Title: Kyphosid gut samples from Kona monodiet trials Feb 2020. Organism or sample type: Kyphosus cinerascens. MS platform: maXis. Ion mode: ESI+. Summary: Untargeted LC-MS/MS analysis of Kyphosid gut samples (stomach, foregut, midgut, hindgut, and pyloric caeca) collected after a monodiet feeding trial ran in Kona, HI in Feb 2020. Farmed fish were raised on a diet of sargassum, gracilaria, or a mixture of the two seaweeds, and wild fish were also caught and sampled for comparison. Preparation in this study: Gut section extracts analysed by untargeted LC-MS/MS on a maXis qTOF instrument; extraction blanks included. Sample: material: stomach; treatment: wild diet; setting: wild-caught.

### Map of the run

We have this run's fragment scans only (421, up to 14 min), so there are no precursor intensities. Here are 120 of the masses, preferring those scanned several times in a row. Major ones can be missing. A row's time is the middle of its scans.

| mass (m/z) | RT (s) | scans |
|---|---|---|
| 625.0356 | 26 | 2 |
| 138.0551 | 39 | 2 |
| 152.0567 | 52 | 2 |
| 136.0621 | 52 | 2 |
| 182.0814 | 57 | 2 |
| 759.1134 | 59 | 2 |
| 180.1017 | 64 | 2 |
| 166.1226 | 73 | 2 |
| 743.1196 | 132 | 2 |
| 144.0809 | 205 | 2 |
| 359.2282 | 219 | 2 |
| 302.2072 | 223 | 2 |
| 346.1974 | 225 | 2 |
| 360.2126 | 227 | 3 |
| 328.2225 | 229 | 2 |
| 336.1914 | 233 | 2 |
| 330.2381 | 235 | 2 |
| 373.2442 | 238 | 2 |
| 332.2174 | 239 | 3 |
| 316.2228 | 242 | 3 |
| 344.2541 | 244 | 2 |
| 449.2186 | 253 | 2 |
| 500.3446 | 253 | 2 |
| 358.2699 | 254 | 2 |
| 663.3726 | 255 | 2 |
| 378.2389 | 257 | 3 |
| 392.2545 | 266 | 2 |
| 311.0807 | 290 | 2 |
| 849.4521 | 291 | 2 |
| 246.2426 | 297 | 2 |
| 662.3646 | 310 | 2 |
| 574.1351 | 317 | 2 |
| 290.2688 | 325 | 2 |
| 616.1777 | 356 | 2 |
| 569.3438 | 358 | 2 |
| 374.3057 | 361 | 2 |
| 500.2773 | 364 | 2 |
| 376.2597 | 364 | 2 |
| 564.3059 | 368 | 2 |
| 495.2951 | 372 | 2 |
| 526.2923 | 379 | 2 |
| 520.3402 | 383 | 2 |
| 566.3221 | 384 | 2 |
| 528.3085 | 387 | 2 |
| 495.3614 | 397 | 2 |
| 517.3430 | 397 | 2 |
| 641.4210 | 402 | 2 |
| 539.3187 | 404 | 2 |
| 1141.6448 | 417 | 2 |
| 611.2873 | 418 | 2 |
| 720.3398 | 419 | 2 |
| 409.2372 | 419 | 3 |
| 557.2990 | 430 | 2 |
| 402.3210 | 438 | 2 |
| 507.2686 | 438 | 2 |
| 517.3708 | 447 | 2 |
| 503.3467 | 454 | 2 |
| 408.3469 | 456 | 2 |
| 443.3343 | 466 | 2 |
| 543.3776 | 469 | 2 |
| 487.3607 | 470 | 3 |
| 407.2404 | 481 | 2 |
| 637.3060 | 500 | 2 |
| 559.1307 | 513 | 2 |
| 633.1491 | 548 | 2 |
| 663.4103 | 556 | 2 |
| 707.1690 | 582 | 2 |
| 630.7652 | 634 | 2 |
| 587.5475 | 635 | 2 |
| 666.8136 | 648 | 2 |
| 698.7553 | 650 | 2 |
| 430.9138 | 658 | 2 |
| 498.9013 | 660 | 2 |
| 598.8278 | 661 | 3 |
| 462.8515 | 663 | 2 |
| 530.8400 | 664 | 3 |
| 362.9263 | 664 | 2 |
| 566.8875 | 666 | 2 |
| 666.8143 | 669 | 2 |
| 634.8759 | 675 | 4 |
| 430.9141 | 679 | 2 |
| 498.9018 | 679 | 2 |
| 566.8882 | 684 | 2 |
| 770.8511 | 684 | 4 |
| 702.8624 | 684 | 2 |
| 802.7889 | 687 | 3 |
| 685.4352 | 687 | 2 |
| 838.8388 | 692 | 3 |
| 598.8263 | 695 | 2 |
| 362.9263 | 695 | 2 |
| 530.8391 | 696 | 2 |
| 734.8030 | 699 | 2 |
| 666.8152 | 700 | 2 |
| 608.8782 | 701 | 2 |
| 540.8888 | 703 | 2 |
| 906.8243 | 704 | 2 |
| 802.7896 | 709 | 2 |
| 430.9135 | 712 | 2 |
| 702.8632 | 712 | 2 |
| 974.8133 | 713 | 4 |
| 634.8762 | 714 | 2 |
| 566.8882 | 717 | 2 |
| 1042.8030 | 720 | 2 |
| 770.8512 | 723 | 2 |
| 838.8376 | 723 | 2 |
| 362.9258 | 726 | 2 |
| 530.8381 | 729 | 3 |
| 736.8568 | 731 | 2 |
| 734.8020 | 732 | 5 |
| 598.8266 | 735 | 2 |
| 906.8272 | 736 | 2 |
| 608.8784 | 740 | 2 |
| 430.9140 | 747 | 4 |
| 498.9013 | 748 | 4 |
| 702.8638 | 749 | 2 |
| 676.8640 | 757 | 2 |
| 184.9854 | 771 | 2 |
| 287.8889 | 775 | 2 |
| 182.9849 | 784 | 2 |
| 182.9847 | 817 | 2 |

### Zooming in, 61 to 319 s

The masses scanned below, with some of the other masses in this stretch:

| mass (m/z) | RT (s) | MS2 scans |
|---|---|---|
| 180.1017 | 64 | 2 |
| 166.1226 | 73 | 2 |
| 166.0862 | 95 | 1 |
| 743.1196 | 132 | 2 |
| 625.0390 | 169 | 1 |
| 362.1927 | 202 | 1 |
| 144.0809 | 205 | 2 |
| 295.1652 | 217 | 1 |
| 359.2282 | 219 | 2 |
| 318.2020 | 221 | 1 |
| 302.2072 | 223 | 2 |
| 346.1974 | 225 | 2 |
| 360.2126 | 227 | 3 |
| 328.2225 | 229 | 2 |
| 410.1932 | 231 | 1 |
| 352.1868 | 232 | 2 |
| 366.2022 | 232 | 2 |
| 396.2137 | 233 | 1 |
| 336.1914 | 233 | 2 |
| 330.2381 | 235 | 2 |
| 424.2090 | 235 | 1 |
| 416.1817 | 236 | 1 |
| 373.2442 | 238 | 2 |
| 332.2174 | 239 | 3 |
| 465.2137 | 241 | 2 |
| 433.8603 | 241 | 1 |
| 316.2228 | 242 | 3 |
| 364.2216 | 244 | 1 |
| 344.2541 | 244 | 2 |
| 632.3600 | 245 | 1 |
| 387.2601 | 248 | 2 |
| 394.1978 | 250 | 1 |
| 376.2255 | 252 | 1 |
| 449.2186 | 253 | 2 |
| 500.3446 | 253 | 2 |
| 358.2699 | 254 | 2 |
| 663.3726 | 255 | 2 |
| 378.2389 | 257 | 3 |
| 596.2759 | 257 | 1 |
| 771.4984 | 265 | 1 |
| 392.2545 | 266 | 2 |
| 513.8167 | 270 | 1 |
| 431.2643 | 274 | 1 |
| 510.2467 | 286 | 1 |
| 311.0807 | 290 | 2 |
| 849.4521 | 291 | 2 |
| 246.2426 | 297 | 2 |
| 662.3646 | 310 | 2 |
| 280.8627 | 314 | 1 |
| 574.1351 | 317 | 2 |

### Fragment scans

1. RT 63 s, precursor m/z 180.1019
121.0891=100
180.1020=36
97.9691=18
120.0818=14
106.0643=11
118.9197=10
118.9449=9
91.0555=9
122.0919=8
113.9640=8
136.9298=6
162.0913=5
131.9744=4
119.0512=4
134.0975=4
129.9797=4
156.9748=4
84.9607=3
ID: Ion formula probably C10H14NO2+. This spectrum alone may not be enough to confirm it. (p = 0.74).
Fragment ions: 106.0643: C7H8N+ | 120.0818: C8H10N+ | 121.0891: C8H11N+• | 162.0913: C10H12NO+ | 180.1020: C10H14NO2+ precursor

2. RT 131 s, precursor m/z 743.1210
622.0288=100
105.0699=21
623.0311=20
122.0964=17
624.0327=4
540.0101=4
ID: Small ions: 122.0964 C8H12N+, 105.0699 C8H9+. No formula scored well. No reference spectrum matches.

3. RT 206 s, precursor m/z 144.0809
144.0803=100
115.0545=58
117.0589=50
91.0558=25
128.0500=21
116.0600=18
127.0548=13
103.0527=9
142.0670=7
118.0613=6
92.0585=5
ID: The ion is C10H10N+. Another ion of the same compound would help confirm this.

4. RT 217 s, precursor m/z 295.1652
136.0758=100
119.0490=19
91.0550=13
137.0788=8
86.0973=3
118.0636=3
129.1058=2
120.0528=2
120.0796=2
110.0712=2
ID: [M+H]+ of C15H22N2O4: H-Tyr-Leu-OH, CC(C)CC(NC(=O)C(N)Cc1ccc(O)cc1)C(=O)O, or an isomer much like it. (p = 0.95). Class: Carboxylic acids and derivatives.
Fragment ions: 91.0550: C7H7+ | 119.0490: C8H7O+ | 136.0758: C8H10NO+
Chance of each structure for C15H22N2O4 [M+H]+: H-Tyr-Leu-OH, CC(C)CC(NC(=O)C(N)Cc1ccc(O)cc1)C(=O)O (0.41) | H-Tyr-Ile-OH, CCC(C)C(NC(=O)C(N)Cc1ccc(O)cc1)C(=O)O (0.09) | something else (0.50)

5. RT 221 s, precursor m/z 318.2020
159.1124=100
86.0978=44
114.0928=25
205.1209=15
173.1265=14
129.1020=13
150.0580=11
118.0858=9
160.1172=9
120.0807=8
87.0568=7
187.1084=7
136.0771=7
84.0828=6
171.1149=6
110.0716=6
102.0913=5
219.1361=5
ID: C14H28N3O5+; most likely C14H27N3O5 as [M+H]+. No structure assigned. (p = 0.95).
Fragment ions: 102.0913: C5H12NO+ | 110.0716: C5H8N3+ | 118.0858: C5H12NO2+ | 120.0807: C8H10N+ | 129.1020: C6H13N2O+ | 159.1124: C7H15N2O2+ | 187.1084: C8H15N2O3+ | 205.1209: C11H15N3O+•
Chance of each structure for C14H27N3O5 [M+H]+: Ser-Val-Leu, CC(C)CC(NC(=O)C(NC(=O)C(N)CO)C(C)C)C(=O)O (0.09) | Leu-Ser-Val, CC(C)CC(N)C(=O)NC(CO)C(=O)NC(C(=O)O)C(C)C (0.04) | something else (0.87)

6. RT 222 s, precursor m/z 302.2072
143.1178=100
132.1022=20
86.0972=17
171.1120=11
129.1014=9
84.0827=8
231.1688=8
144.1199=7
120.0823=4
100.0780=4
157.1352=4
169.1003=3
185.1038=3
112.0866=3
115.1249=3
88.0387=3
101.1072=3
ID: C14H28N3O4+; most likely C14H27N3O4 as [M+H]+. No structure assigned. (p = 0.96).
Fragment ions: 86.0972: C5H12N+ | 132.1022: C6H14NO2+ | 143.1178: C7H15N2O+
Chance of each structure for C14H27N3O4 [M+H]+: Ala-Val-Leu, CC(C)CC(NC(=O)C(NC(=O)C(C)N)C(C)C)C(=O)O (0.09) | Ala-Val-Ile, CCC(C)C(NC(=O)C(NC(=O)C(C)N)C(C)C)C(=O)O (0.06) | something else (0.85)

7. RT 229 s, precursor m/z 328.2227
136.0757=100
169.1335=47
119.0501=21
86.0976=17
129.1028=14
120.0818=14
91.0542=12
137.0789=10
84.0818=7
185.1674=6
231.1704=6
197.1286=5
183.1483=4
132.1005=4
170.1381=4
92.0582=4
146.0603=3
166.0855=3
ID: C16H30N3O4+; most likely C16H29N3O4 as [M+H]+. No structure assigned. (p = 0.98).
Fragment ions: 84.0818: C5H10N+ | 91.0542: C7H7+ | 119.0501: C8H7O+ | 120.0818: C8H10N+ | 129.1028: C6H13N2O+ | 136.0757: C8H10NO+ | 169.1335: C9H17N2O+ | 197.1286: C10H17N2O2+ | 231.1704: C11H23N2O3+

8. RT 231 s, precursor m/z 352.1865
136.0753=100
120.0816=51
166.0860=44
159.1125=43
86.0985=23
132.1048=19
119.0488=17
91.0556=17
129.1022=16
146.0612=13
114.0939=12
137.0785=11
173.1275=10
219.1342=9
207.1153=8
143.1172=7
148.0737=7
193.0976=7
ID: C17H26N3O5+; most likely C17H25N3O5 as [M+H]+. No structure assigned. (p = 0.98).
Fragment ions: 119.0488: C8H7O+ | 120.0816: C8H10N+ | 129.1022: C6H13N2O+ | 136.0753: C8H10NO+ | 143.1172: C7H15N2O+ | 146.0612: C9H8NO+ | 159.1125: C7H15N2O2+ | 166.0860: C9H12NO2+ | 193.0976: C10H13N2O2+ | 219.1342: C9H19N2O4+

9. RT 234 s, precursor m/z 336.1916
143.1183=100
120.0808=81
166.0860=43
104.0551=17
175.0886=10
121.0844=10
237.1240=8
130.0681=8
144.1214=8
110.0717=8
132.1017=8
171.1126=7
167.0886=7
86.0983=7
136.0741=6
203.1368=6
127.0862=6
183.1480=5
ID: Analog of Valylphenylalanine (CC(C)C(N)C(=O)NC(Cc1ccccc1)C(=O)O); mass difference +71.0371, +C3H5NO. Likely C17H25N3O4, observed as [M+H]+. The scaffold is a hypothesis.
Fragment ions: 120.0808: C8H10N+ | 143.1183: C7H15N2O+ | 166.0860: C9H12NO2+ | 237.1240: C12H17N2O3+

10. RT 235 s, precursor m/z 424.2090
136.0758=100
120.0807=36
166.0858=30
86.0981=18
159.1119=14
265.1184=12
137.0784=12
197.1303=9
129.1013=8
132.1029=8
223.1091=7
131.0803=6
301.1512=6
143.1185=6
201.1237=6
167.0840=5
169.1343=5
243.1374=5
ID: Small ions: 169.1343 C9H17N2O+, 143.1185 C7H15N2O+, 132.1029 C6H14NO2+, 120.0807 C8H10N+. Possible markers: 120.0807 (phenylalanine immonium). No formula scored well. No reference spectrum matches.

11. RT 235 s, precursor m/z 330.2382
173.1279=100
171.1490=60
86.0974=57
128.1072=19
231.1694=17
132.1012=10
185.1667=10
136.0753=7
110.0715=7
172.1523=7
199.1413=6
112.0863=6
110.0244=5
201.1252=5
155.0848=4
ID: C16H32N3O4+; most likely C16H31N3O4 as [M+H]+. No structure assigned. (p = 0.98).
Fragment ions: 86.0974: C5H12N+ | 110.0244: C5H4NO2+ | 110.0715: C5H8N3+ | 112.0863: C5H10N3+ | 128.1072: C7H14NO+ | 132.1012: C6H14NO2+ | 136.0753: C8H10NO+ | 155.0848: C12H11+ | 171.1490: C9H19N2O+ | 173.1279: C8H17N2O2+ | 231.1694: C11H23N2O3+

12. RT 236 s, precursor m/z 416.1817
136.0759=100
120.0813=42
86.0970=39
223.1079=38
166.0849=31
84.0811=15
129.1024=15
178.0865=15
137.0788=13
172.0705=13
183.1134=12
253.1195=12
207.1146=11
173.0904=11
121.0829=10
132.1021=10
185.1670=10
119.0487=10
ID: [M+H]+ of C21H25N3O6; a weak lead is Tyr-Ser-Phe, NC(Cc1ccc(O)cc1)C(=O)NC(CO)C(=O)NC(Cc1ccccc1)C(=O)O or something close to it. (p = 0.66).
Fragment ions: 84.0811: C5H10N+ | 86.0970: C5H12N+ | 119.0487: C8H7O+ | 120.0813: C8H10N+ | 129.1024: C6H13N2O+ | 132.1021: C6H14NO2+ | 136.0759: C8H10NO+ | 178.0865: C10H12NO2+ | 183.1134: C9H15N2O2+ | 223.1079: C11H15N2O3+ | 253.1195: C12H17N2O4+

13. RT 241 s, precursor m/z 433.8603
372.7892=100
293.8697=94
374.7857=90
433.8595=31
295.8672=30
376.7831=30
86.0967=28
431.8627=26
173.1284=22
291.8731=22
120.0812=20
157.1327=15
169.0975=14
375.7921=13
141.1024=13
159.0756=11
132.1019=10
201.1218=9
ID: Likely inorganic or metal-containing ion. (p = 0.80)

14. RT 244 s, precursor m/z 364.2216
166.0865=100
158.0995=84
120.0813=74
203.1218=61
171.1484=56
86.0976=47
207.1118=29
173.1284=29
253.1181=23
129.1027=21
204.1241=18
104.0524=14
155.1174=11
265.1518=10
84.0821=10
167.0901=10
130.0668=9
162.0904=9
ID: C19H30N3O4+; most likely C19H29N3O4 as [M+H]+. No structure assigned.

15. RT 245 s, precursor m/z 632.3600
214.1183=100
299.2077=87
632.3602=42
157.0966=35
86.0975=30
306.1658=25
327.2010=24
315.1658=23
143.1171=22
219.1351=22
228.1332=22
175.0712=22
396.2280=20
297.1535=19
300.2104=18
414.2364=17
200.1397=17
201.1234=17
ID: Small ions: 86.0975 C5H12N+. Possible markers: 86.0975 (leucine or isoleucine immonium). No formula scored well. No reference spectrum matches.

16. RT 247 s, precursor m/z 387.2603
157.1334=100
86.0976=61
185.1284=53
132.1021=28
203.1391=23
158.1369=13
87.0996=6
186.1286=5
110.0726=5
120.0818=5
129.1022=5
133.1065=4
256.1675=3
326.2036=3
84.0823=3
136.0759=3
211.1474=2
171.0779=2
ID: C18H35N4O5+; most likely C18H34N4O5 as [M+H]+. No structure assigned. (p = 0.95).
Fragment ions: 120.0818: C8H10N+ | 129.1022: C6H13N2O+ | 132.1021: C6H14NO2+ | 157.1334: C8H17N2O+ | 185.1284: C9H17N2O2+ | 186.1286: C13H16N+ | 203.1391: C9H19N2O3+
Chance of each structure for C18H34N4O5 [M+H]+: CCC(C)C(N)C(=O)NC(C)C(=O)NC(C)C(=O)NC(C(=O)O)C(C)CC (0.05) | CC(C)CC(N)C(=O)NC(C)C(=O)NC(C)C(=O)NC(CC(C)C)C(=O)O (in silico) (0.04) | CC(C)CC(NC(=O)C(C)NC(=O)C(CC(C)C)NC(=O)C(C)N)C(=O)O (0.04) | something else (0.87)

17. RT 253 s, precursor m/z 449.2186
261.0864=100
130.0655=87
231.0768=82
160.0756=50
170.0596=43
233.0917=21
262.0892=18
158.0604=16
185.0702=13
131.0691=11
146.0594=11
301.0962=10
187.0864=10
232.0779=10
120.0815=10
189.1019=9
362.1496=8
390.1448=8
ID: Ion formula probably C25H29N4O4+. (p = 0.58).
Fragment ions: 120.0815: C8H10N+ | 130.0655: C9H8N+ | 146.0594: C9H8NO+ | 158.0604: C10H8NO+ | 160.0756: C10H10NO+ | 170.0596: C11H8NO+ | 185.0702: C11H9N2O+ | 187.0864: C11H11N2O+ | 189.1019: C11H13N2O+ | 231.0768: C12H11N2O3+ | 233.0917: C12H13N2O3+ | 261.0864: C13H13N2O4+ | 301.0962: C19H13N2O2+ | 362.1496: C21H20N3O3+ | 390.1448: C22H20N3O4+
Chance of each structure for C25H28N4O4 [M+H]+: C[N+](C)(C)C(Cc1c[nH]c2c(O)cccc12)C(=O)NC(Cc1c[nH]c2ccccc12)C(=O)[O-] (0.17) | C[N+](C)(C)C(Cc1c[nH]c2c(O)cccc12)C(=O)NC(Cc1cc2ccccc2[nH]1)C(=O)[O-] (0.06) | something else (0.77)

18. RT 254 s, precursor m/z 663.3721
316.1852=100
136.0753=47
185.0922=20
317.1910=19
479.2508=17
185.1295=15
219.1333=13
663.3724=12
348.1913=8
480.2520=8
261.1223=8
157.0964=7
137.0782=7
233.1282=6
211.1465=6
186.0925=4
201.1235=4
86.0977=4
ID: Ion formula probably C30H52N6NaO9+. Another ion of the same compound would help confirm this. (p = 0.55).
Fragment ions: 136.0753: C8H10NO+ | 185.0922: C8H13N2O3+ | 186.0925: C12H12NO+ | 201.1235: C9H17N2O3+ | 233.1282: C13H17N2O2+ | 316.1852: C12H27N3NaO5+ | 663.3724: C30H52N6NaO9+ precursor

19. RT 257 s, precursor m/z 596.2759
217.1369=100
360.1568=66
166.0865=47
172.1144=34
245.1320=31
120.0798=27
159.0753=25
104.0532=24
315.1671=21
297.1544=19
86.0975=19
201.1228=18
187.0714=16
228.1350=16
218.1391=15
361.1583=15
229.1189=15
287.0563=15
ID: C27H42N5O8S+; most likely C27H41N5O8S as [M+H]+. No structure assigned. (p = 0.95). Class: Carboxylic acids and derivatives.
Fragment ions: 86.0975: C5H12N+ | 104.0532: C4H10NS+ | 166.0865: C9H12NO2+ | 187.0714: C7H11N2O4+ | 201.1228: C9H17N2O3+ | 217.1369: C10H21N2OS+ | 228.1350: C10H18N3O3+ | 229.1189: C10H17N2O4+ | 315.1671: C13H23N4O5+
Chance of each structure for C27H41N5O8S [M+H]+: CSCCC(N)C(=O)NC(CC(C)C)C(=O)NC(CC(=O)O)C(=O)NC(C)C(=O)NC(Cc1ccccc1)C(=O)O (in silico) (0.19) | something else (0.81)

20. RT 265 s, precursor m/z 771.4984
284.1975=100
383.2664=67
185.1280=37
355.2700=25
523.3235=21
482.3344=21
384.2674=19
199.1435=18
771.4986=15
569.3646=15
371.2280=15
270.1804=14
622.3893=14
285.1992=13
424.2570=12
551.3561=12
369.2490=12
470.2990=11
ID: Ion formula probably C36H67N8O10+. (p = 0.55).
Fragment ions: 185.1280: C9H17N2O2+ | 199.1435: C10H19N2O2+ | 284.1975: C14H26N3O3+ | 355.2700: C18H35N4O3+ | 622.3893: C27H54N6O10+• | 771.4986: C36H67N8O10+ precursor

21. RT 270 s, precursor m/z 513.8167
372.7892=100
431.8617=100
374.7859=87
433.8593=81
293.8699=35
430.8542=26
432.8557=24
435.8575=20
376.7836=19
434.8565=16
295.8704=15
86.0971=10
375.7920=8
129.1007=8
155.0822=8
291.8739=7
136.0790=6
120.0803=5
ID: Likely inorganic or metal-containing ion. (p = 0.80)

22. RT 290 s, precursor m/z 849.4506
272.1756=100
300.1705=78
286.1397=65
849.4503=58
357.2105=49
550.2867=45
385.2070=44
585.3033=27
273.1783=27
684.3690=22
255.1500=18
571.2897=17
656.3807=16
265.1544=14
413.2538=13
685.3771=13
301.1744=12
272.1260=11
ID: [M+H]+ of C43H60N8O10; a weak lead is CCC(C)C(NC(=O)C(N)Cc1c[nH]c2ccccc12)C(=O)NC(CC(C)C)C(=O)NCC(=O)NC(CC(=O)O)C(=O)NC(C(=O)NC(Cc1ccccc1)C(=O)O)C(C)C or something close to it. (p = 0.52). Class: Polypeptides.
Fragment ions: 255.1500: C16H19N2O+ | 265.1544: C14H21N2O3+ | 272.1756: C16H22N3O+ | 286.1397: C12H20N3O5+ | 300.1705: C17H22N3O2+ | 849.4503: C43H61N8O10+ precursor

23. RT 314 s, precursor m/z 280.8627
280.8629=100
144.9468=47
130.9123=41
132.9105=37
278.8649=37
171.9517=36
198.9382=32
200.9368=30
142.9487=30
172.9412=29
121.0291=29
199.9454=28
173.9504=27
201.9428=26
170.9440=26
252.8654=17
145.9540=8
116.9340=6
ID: Likely inorganic or metal-containing ion. (p = 0.80)

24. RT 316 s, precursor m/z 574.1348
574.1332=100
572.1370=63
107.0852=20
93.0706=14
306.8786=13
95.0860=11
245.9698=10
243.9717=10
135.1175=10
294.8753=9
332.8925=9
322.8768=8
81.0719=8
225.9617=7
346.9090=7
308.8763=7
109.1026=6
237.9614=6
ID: Small ions: 135.1175 C10H15+, 107.0852 C8H11+, 95.0860 C7H11+, 93.0706 C7H9+. No formula scored well. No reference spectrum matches.

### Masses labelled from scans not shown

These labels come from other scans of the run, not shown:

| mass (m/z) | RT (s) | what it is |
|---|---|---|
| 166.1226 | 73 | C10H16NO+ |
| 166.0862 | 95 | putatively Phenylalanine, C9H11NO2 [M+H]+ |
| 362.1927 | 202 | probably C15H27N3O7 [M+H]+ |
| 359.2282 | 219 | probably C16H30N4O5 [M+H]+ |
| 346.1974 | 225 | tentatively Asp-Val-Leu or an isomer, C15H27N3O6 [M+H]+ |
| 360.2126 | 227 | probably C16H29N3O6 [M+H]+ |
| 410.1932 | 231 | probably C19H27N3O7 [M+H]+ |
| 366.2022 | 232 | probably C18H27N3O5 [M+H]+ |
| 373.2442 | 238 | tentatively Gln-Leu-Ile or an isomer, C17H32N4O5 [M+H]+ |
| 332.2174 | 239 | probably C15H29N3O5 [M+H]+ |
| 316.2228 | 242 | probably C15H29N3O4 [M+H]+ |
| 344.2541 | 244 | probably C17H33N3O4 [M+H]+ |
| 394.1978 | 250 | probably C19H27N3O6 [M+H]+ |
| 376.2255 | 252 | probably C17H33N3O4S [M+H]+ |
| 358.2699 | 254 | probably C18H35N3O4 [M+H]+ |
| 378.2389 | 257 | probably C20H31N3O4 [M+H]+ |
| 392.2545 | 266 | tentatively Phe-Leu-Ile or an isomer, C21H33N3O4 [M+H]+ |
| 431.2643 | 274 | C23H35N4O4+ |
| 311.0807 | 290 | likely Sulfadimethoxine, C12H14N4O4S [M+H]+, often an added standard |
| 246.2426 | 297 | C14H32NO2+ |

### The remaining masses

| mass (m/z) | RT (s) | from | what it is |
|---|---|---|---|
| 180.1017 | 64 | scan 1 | tentatively C10H14NO2+ |
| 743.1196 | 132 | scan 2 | unassigned |
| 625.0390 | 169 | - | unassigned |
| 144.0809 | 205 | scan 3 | probably C10H10N+ |
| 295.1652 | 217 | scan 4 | H-Tyr-Leu-OH or an isomer, C15H22N2O4 [M+H]+ |
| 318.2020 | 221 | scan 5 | probably C14H27N3O5 [M+H]+ |
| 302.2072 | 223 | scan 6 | probably C14H27N3O4 [M+H]+ |
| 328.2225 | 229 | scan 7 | probably C16H29N3O4 [M+H]+ |
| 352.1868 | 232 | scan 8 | probably C17H25N3O5 [M+H]+ |
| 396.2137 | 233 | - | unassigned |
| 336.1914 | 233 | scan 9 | probably C17H25N3O4 [M+H]+ |
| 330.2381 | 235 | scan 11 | probably C16H31N3O4 [M+H]+ |
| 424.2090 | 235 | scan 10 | unassigned |
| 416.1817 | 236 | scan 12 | tentatively Tyr-Ser-Phe or an isomer, C21H25N3O6 [M+H]+ |
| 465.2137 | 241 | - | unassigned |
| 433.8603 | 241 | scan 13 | probably an inorganic or metal-containing ion |
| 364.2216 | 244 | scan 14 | probably C19H29N3O4 [M+H]+ |
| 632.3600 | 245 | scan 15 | unassigned |
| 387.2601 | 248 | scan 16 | probably C18H34N4O5 [M+H]+ |
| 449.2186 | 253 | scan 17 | tentatively C25H29N4O4+ |
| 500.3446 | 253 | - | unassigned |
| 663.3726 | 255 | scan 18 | tentatively C30H52N6NaO9+ |
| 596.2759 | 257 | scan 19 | probably C27H41N5O8S [M+H]+ |
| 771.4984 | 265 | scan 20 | tentatively C36H67N8O10+ |
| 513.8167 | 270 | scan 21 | probably an inorganic or metal-containing ion |
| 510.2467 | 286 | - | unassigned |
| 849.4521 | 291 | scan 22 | tentatively CCC(C)C(NC(=O)C(N)Cc1c[nH]c2ccccc12)C(=O)NC(CC(C)C)C(=O)NCC(=O)NC(CC(=O)O)C(=O)NC(C(=O)NC(Cc1ccccc1)C(=O)O)C(C)C or an isomer, C43H60N8O10 [M+H]+ |
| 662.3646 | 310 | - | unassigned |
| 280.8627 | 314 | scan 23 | probably an inorganic or metal-containing ion |
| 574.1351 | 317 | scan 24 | unassigned |